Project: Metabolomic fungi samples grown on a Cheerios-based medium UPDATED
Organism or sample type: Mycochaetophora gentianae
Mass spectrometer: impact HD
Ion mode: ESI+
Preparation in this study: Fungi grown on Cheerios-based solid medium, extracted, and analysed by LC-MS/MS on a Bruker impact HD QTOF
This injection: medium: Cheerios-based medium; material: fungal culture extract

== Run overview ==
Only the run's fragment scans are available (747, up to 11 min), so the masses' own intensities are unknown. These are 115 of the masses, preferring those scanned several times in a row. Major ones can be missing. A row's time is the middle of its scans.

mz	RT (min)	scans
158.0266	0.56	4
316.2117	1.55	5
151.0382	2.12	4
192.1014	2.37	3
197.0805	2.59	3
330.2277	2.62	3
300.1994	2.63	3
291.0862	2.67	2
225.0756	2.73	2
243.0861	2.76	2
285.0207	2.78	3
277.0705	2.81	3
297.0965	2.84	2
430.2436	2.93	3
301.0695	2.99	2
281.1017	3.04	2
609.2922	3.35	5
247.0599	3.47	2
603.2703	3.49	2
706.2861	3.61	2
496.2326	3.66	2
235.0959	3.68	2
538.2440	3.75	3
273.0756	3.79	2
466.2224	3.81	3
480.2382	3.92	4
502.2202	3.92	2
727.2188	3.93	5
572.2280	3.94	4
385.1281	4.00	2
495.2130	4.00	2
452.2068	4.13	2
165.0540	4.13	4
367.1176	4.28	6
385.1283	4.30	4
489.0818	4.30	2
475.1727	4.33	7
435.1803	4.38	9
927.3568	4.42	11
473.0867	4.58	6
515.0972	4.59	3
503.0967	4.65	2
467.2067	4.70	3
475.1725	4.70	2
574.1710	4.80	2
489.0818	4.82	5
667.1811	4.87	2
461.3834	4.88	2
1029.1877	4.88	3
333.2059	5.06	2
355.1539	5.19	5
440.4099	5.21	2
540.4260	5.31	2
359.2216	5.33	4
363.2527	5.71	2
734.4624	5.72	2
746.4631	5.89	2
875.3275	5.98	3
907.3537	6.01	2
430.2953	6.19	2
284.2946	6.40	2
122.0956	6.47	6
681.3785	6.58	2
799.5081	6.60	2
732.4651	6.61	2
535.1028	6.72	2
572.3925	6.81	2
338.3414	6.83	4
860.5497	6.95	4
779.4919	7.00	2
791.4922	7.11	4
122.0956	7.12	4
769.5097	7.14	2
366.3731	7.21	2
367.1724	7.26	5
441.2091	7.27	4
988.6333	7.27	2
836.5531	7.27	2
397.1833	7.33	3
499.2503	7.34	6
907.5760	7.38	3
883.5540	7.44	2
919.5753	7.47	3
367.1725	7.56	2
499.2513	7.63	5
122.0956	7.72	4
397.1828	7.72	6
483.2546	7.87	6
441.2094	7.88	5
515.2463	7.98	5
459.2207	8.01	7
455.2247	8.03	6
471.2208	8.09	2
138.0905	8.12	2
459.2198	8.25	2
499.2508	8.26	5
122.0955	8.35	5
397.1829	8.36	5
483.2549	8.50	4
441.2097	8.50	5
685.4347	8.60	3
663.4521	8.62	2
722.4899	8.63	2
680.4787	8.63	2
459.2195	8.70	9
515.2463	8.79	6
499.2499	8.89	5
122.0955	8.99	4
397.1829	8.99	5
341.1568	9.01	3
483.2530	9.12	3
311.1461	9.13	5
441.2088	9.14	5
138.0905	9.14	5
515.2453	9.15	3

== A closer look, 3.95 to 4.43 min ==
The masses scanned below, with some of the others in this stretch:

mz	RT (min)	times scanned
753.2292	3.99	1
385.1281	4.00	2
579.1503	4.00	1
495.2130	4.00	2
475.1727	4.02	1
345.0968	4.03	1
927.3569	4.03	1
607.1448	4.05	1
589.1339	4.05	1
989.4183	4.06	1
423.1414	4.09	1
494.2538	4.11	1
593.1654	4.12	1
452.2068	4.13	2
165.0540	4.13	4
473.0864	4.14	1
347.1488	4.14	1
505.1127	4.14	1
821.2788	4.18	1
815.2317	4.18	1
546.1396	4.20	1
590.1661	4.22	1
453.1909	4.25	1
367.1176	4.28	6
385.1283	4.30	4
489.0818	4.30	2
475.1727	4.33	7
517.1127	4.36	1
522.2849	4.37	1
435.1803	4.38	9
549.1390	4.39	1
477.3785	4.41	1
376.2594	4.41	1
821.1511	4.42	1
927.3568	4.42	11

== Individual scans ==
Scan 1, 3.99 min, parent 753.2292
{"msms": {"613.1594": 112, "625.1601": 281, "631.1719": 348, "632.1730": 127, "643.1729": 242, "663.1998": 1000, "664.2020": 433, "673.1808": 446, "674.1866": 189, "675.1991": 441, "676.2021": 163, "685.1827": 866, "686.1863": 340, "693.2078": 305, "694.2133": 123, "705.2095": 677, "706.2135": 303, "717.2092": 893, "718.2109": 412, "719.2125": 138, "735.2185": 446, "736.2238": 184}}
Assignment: Neutral losses: H2O to 735.2185, C2H4O2 to 693.2078.

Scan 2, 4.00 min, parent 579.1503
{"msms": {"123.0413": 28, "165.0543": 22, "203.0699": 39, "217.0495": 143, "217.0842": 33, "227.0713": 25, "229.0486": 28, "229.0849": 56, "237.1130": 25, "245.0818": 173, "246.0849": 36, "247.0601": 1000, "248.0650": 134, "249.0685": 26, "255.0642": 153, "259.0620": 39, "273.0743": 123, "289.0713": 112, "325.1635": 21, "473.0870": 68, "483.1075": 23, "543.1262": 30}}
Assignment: C30H27O12+; most likely C30H26O12 as [M+H]+. No structure assigned. Confidence 0.82.
Peaks: 473.0870 C26H17O9+ | 273.0743 C15H13O5+ | 255.0642 C15H11O4+ | 247.0601 C13H11O5+ | 229.0849 C14H13O3+ | 217.0495 C12H9O4+
Structure candidates for C30H26O12 [M+H]+, most likely first: 0.21 Epicatechin-(6'->8)-epicatechin, Oc1cc(O)c2c(c1)OC(c1cc(O)c(O)cc1-c1c(O)cc(O)c3c1OC(c1ccc(O)c(O)c1)C(O)C3)C(O)C2 | 0.06 OC1=C(O)CC(C23Oc4cc(O)cc(O)c4C(c4c(cc(O)c5c4OC(c4ccc(O)c(O)c4)C(O)C5)O2)C3O)C=C1 | 0.05 Oc1cc(O)c2c(c1)OC(c1cc(O)c(O)cc1-c1c(O)cc3c(c1O)CC(O)C(c1ccc(O)c(O)c1)O3)C(O)C2 | 0.05 Oc1ccc(C2Oc3c(ccc(O)c3O)C(OC3c4ccc(O)c(O)c4OC(c4ccc(O)c(O)c4)C3O)C2O)cc1 | 0.63 none of these

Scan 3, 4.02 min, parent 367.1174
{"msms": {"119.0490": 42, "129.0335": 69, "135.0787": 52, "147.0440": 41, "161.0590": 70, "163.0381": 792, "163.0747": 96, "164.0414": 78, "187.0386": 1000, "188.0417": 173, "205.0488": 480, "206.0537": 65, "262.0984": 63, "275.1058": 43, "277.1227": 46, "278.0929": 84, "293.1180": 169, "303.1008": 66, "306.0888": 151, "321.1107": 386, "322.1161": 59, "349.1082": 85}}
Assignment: C21H19O6+; most likely C21H18O6 as [M+H]+. No structure assigned. Confidence 0.95.
Peaks: 321.1107 C20H17O4+ (loss of CH2O2) | 306.0888 C19H14O4+• | 303.1008 C20H15O3+ (loss of CH2O2 + H2O) | 277.1227 C19H17O2+ (loss of C2H2O4) | 275.1058 C19H15O2+ (loss of C2H4O4) | 205.0488 C11H9O4+ | 187.0386 C11H7O3+ | 163.0747 C10H11O2+ | 163.0381 C9H7O3+ | 161.0590 C10H9O2+ | 147.0440 C9H7O2+ | 129.0335 C9H5O+ | 119.0490 C8H7O+

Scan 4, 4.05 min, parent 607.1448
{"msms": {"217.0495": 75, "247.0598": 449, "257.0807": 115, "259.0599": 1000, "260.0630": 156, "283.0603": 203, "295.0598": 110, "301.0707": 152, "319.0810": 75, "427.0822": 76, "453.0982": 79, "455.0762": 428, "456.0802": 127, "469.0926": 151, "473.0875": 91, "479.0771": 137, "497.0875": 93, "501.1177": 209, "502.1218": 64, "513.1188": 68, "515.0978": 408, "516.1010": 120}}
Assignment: Best ion formula, uncertain: C31H27O13+. This ion alone may not settle the call. Confidence 0.66.
Peaks: 515.0978 C28H19O10+ (loss of C3H8O3) | 501.1177 C28H21O9+ | 455.0762 C26H15O8+ | 319.0810 C16H15O7+ | 301.0707 C16H13O6+ | 295.0598 C17H11O5+ | 283.0603 C16H11O5+ | 259.0599 C14H11O5+ | 257.0807 C15H13O4+ | 247.0598 C13H11O5+ | 217.0495 C12H9O4+

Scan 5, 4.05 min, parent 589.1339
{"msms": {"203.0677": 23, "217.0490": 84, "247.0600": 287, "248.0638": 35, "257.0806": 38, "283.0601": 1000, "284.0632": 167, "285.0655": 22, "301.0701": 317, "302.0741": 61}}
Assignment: Best ion formula, uncertain: C31H25O12+. Confidence 0.70.
Peaks: 301.0701 C16H13O6+ | 283.0601 C16H11O5+ | 247.0600 C13H11O5+ | 217.0490 C12H9O4+

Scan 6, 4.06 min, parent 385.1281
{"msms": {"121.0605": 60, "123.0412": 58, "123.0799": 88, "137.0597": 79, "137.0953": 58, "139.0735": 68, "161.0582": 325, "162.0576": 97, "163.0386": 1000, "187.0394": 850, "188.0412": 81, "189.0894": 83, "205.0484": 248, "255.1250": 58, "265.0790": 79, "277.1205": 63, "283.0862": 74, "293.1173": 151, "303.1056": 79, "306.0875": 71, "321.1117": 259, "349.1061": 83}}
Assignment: Best ion formula, uncertain: C21H21O7+. This ion alone may not settle the call. Confidence 0.88.
Peaks: 349.1061 C21H17O5+ (loss of 2 H2O) | 321.1117 C20H17O4+ (loss of CH2O2 + H2O) | 293.1173 C19H17O3+ (loss of C2H4O4) | 277.1205 C19H17O2+ | 205.0484 C11H9O4+ | 189.0894 C12H13O2+ | 163.0386 C9H7O3+ | 161.0582 C10H9O2+ | 137.0953 C9H13O+ | 137.0597 C8H9O2+

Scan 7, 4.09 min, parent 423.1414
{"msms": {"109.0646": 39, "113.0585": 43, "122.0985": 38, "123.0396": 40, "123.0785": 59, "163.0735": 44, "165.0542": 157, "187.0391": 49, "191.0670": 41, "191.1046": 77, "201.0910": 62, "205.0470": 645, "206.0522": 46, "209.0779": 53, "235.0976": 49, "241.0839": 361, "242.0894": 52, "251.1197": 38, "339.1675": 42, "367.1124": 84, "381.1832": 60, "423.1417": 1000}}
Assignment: [M+Na]+ of C22H24O7; probably Kasanosin C, CC=CC1=CC2=C(CO1)C(=O)C(C)(OC(=O)c1c(C)cc(O)cc1OC)C(O)C2 or a near isomer. Confidence 0.72. Class: Azaphilones.
Peaks: 423.1417 precursor | 367.1124 C19H20NaO6+ (loss of C3H4O) | 209.0779 C9H14NaO4+ | 205.0470 C9H10NaO4+ | 201.0910 C13H13O2+ | 191.0670 C9H12NaO3+ | 187.0391 C11H7O3+ | 165.0542 C9H9O3+ | 113.0585 C6H9O2+ | 109.0646 C7H9O+
Structure candidates for C22H24O7 [M+Na]+, most likely first: 0.43 Kasanosin C, CC=CC1=CC2=C(CO1)C(=O)C(C)(OC(=O)c1c(C)cc(O)cc1OC)C(O)C2 | 0.11 Comazaphilone G, CC=CC1=CC2=C(CO1)C(=O)C(C)(O)C(OC(=O)c1c(C)cc(O)cc1OC)C2 | 0.46 none of these

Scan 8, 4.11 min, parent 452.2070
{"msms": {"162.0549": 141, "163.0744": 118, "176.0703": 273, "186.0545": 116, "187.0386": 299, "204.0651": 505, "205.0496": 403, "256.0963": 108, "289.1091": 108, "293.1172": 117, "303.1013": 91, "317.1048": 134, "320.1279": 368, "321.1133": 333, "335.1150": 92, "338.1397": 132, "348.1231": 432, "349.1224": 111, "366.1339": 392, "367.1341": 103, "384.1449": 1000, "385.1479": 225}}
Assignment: Tentative formulas, best first: C21H35NNaO6S+ 0.14.

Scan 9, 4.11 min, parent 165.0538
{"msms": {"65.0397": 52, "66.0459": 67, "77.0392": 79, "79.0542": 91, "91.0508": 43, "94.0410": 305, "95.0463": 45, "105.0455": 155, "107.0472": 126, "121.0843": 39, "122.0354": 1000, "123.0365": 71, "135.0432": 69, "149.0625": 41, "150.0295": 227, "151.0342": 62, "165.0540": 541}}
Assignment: The ion is C9H9O3+. A better scan would help confirm this. Confidence 0.98.
Peaks: 165.0540 precursor | 135.0432 C8H7O2+ (loss of CH2O) | 122.0354 C7H6O2+• | 94.0410 C6H6O+• | 79.0542 C6H7+ (loss of C3H2O3) | 77.0392 C6H5+ (loss of C3H4O3)

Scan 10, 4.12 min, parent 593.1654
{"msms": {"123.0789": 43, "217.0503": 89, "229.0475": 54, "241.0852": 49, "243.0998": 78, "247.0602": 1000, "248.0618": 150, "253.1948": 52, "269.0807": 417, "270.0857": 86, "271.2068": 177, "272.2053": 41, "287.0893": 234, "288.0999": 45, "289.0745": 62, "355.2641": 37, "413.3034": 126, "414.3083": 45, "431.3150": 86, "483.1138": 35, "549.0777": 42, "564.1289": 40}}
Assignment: Best ion formula, uncertain: C31H29O12+. Confidence 0.61.
Peaks: 289.0745 C8H17O11+ | 287.0893 C16H15O5+ | 269.0807 C16H13O4+ | 247.0602 C13H11O5+ | 243.0998 C15H15O3+ | 241.0852 C15H13O3+

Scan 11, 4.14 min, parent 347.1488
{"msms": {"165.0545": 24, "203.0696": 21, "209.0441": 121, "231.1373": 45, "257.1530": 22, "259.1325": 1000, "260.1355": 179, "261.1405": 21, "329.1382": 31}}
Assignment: Best ion formula, uncertain: C19H23O6+. Confidence 0.89.
Peaks: 259.1325 C16H19O3+ (loss of C3H4O3) | 231.1373 C15H19O2+ | 209.0441 C10H9O5+

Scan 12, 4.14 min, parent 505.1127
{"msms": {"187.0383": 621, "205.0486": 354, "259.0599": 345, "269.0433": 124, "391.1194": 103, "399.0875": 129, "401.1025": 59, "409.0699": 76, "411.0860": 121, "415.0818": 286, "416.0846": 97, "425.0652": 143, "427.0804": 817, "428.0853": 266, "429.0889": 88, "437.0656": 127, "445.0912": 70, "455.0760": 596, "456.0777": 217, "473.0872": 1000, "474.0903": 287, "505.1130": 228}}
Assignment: Best ion formula, uncertain: C27H21O10+. Confidence 0.86.
Peaks: 505.1130 precursor | 473.0872 C26H17O9+ (loss of CH4O) | 455.0760 C26H15O8+ | 445.0912 C25H17O8+ (loss of C2H4O2) | 427.0804 C25H15O7+ (loss of C2H6O3) | 425.0652 C25H13O7+ | 415.0818 C24H15O7+ (loss of C3H6O3) | 411.0860 C25H15O6+ (loss of C2H6O4) | 409.0699 C25H13O6+ | 401.1025 C24H17O6+ | 269.0433 C15H9O5+ | 259.0599 C14H11O5+ | 205.0486 C11H9O4+ | 187.0383 C11H7O3+
Structure candidates for C27H20O10 [M+H]+, most likely first: 0.21 COC12c3c(C)cc(O)c4c(=O)occ(c34)C(=O)C1C13COC(=O)c4c(O)cc(C)c(c41)C(=O)C2C3O | 0.06 Dehydrocitreaglycon A, COC1(C)Cc2cc3c(c(O)c2C(=O)O1)-c1c(cc2oc4ccc(C(=O)O)c(O)c4c(=O)c2c1O)CC3 | 0.73 none of these

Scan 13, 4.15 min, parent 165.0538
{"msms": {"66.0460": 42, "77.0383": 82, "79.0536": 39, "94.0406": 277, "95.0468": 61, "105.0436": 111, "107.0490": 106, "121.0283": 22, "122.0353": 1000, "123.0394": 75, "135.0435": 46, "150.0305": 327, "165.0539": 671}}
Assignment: Best ion formula, uncertain: C9H9O3+. Confidence 0.85.
Peaks: 165.0539 precursor | 150.0305 C8H6O3+• | 135.0435 C8H7O2+ (loss of CH2O) | 122.0353 C7H6O2+• | 107.0490 C7H7O+ (loss of C2H2O2) | 94.0406 C6H6O+• | 77.0383 C6H5+ (loss of C3H4O3)

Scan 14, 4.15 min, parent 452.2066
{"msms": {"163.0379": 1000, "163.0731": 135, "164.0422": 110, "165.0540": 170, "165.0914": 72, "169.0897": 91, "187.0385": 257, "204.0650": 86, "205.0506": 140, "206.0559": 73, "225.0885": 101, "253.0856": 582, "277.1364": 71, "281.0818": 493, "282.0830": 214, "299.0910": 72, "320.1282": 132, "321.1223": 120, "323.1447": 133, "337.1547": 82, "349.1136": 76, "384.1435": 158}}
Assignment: Best ion formula, uncertain: C26H30NO6+. This ion alone may not settle the call. Confidence 0.83.
Peaks: 384.1435 C21H22NO6+ (loss of C5H8) | 320.1282 C20H18NO3+ | 299.0910 C17H15O5+ | 253.0856 C16H13O3+ | 204.0650 C11H10NO3+ | 187.0385 C11H7O3+ | 165.0914 C10H13O2+ | 165.0540 C9H9O3+ | 163.0379 C9H7O3+

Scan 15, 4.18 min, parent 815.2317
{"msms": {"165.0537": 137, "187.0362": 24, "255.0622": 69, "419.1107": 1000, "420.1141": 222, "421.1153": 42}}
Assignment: The ion is C44H40NaO14+. Confidence 1.00.
Peaks: 255.0622 C13H12NaO4+ | 165.0537 C9H9O3+

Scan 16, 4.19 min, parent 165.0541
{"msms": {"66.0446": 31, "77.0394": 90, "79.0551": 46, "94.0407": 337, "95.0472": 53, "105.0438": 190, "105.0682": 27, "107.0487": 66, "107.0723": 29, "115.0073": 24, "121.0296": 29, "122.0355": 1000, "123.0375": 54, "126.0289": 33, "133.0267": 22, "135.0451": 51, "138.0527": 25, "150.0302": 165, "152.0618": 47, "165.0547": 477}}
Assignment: The ion is C9H9O3+. Confidence 0.98. Class: Benzene and substituted derivatives. A better scan would help confirm this.
Peaks: 165.0547 precursor | 150.0302 C8H6O3+• | 122.0355 C7H6O2+• | 107.0487 C7H7O+ (loss of C2H2O2) | 94.0407 C6H6O+•

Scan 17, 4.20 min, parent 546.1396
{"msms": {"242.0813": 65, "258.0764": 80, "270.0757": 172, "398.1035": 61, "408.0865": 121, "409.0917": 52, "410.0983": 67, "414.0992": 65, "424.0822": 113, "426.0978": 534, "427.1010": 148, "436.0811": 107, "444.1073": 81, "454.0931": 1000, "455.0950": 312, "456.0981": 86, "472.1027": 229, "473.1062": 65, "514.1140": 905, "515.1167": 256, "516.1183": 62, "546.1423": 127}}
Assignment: Best ion formula, uncertain: C29H24NO10+. This ion alone may not settle the call.

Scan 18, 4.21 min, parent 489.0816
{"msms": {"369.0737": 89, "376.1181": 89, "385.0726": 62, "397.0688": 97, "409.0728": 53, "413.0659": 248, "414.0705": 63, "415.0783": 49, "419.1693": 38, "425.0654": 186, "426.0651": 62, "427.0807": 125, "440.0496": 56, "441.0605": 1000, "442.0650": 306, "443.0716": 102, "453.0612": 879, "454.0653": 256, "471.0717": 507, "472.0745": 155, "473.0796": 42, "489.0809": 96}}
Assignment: C26H17O10+; most likely C26H16O10 as [M+H]+. No structure assigned. Confidence 0.87.
Peaks: 489.0809 precursor | 471.0717 C26H15O9+ (loss of H2O) | 441.0605 C25H13O8+ (loss of CH4O2) | 427.0807 C25H15O7+ (loss of CH2O3) | 425.0654 C25H13O7+ (loss of CH2O2 + H2O) | 415.0783 C24H15O7+ (loss of C2H2O3) | 413.0659 C24H13O7+ (loss of C2H4O3) | 397.0688 C24H13O6+ (loss of C2H4O4) | 369.0737 C23H13O5+

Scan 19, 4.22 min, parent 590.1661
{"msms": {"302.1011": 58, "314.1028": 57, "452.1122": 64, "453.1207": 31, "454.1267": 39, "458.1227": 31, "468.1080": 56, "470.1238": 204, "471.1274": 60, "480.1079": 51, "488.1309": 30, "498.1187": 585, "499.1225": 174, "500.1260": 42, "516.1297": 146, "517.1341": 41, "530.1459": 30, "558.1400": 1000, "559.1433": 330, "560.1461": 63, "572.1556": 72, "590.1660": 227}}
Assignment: Neutral losses: CH4O to 558.1400. Tentative formulas, best first: C31H28NO11+ 0.76. If right, neutral C31H27NO11, [M+H]+. Assuming C31H28NO11+: assigned product ions: 572.1556 C31H26NO10+, 558.1400 C30H24NO10+, 498.1187 C28H20NO8+, 480.1079 C28H18NO7+, 470.1238 C27H20NO7+, 468.1080 C27H18NO7+, 452.1122 C27H18NO6+, 302.1011 C16H16NO5+.

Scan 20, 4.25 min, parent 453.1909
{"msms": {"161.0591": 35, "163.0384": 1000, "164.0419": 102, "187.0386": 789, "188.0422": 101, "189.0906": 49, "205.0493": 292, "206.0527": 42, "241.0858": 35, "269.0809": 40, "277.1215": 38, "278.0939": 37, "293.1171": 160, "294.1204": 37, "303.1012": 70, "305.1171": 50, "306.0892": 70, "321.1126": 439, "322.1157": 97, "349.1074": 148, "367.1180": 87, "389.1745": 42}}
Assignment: Best ion formula, uncertain: C26H29O7+. Confidence 0.86.
Peaks: 389.1745 C25H25O4+ (loss of CH2O2 + H2O) | 367.1180 C21H19O6+ (loss of C5H10O) | 349.1074 C21H17O5+ | 305.1171 C20H17O3+ | 303.1012 C20H15O3+ | 293.1171 C19H17O3+ | 269.0809 C16H13O4+ | 205.0493 C11H9O4+ | 189.0906 C12H13O2+ | 187.0386 C11H7O3+ | 163.0384 C9H7O3+

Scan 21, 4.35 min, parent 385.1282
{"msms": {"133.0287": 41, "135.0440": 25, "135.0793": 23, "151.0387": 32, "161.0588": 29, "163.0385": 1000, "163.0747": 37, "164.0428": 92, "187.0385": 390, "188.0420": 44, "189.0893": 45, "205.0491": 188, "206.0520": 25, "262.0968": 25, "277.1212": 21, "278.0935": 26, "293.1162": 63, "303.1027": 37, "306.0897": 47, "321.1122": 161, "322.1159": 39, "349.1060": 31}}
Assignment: C21H21O7+; most likely C21H20O7 as [M+H]+. No structure assigned. Confidence 0.95.
Peaks: 321.1122 C20H17O4+ (loss of CH2O2 + H2O) | 293.1162 C19H17O3+ (loss of C2H4O4) | 205.0491 C11H9O4+ | 187.0385 C11H7O3+ | 163.0385 C9H7O3+ | 133.0287 C8H5O2+

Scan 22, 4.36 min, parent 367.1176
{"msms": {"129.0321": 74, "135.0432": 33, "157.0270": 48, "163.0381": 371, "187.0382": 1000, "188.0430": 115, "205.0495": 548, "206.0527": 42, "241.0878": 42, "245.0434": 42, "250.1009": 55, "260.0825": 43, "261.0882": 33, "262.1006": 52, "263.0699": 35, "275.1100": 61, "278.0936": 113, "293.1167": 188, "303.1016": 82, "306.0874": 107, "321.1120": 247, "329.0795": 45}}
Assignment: Comes out with scan 21, and together they fit one molecule, C21H20O7, as [M+H]+ there and [M+H-H2O]+ here. The ion is then C21H19O6+.
Peaks: 321.1120 C20H17O4+ (loss of CH2O2) | 306.0874 C19H14O4+• | 303.1016 C20H15O3+ (loss of CH2O2 + H2O) | 293.1167 C19H17O3+ (loss of C2H2O3) | 278.0936 C18H14O3+• | 245.0434 C13H9O5+ | 205.0495 C11H9O4+ | 187.0382 C11H7O3+ | 163.0381 C9H7O3+ | 129.0321 C9H5O+

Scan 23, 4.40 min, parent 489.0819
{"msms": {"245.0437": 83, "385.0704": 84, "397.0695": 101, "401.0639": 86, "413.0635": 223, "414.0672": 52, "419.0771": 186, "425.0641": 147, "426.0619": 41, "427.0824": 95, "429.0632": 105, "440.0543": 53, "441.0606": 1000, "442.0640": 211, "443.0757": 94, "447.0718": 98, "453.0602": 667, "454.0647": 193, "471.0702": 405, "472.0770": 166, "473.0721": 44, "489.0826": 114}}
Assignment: C26H17O10+; most likely C26H16O10 as [M+H]+. No structure assigned. Confidence 0.86.
Peaks: 489.0826 precursor | 472.0770 C26H16O9+• | 471.0702 C26H15O9+ (loss of H2O) | 443.0757 C25H15O8+ (loss of CH2O2) | 441.0606 C25H13O8+ (loss of CH4O2) | 425.0641 C25H13O7+ (loss of CH2O2 + H2O) | 413.0635 C24H13O7+ (loss of C2H4O3) | 401.0639 C23H13O7+ (loss of C3H4O3) | 397.0695 C24H13O6+ (loss of C2H4O4) | 385.0704 C23H13O6+ | 245.0437 C13H9O5+

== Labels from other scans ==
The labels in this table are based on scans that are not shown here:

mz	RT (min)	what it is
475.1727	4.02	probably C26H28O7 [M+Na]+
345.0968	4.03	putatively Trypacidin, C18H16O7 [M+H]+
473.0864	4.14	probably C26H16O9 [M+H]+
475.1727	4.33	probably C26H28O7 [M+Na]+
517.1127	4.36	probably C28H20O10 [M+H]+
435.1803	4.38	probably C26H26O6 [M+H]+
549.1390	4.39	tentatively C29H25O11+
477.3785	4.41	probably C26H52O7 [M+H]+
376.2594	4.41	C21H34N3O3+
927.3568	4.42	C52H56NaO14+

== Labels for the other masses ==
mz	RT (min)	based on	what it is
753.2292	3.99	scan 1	unknown
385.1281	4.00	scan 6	tentatively C21H21O7+
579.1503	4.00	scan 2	probably C30H26O12 [M+H]+
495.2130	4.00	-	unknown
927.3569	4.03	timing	probably [2M+Na]+ of the molecule that gives 475.1727 (C26H28O7)
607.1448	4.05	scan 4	tentatively C31H27O13+
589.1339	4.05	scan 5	tentatively C31H25O12+
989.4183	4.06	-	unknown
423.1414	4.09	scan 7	likely Kasanosin C or an isomer, C22H24O7 [M+Na]+
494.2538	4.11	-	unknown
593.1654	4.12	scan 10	tentatively C31H29O12+
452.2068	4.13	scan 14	tentatively C26H30NO6+
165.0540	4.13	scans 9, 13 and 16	probably C9H9O3+
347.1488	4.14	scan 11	tentatively C19H23O6+
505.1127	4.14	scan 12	tentatively C27H21O10+
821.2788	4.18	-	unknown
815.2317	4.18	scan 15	C44H40NaO14+
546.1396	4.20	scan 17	tentatively C29H24NO10+
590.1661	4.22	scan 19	unknown
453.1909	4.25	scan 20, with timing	probably [M+H]+ of the molecule that gives 475.1727 (C26H28O7)
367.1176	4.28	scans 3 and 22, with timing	probably [M+H-H2O]+ of the molecule that gives 385.1283 (C21H20O7)
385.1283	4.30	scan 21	probably C21H20O7 [M+H]+
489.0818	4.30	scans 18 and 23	probably C26H16O10 [M+H]+
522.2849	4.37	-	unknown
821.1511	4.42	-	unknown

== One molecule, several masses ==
- At 4.02 min, 2 masses probably come from one molecule, C26H28O7: 475.1727 [M+Na]+ and 927.3569 [2M+Na]+.
- At 4.30 min, 2 masses probably come from one molecule, C21H20O7: 385.1283 [M+H]+ and 367.1176 [M+H-H2O]+.
- At 4.33 min, 2 masses probably come from one molecule, C26H28O7: 475.1727 [M+Na]+ and 453.1909 [M+H]+.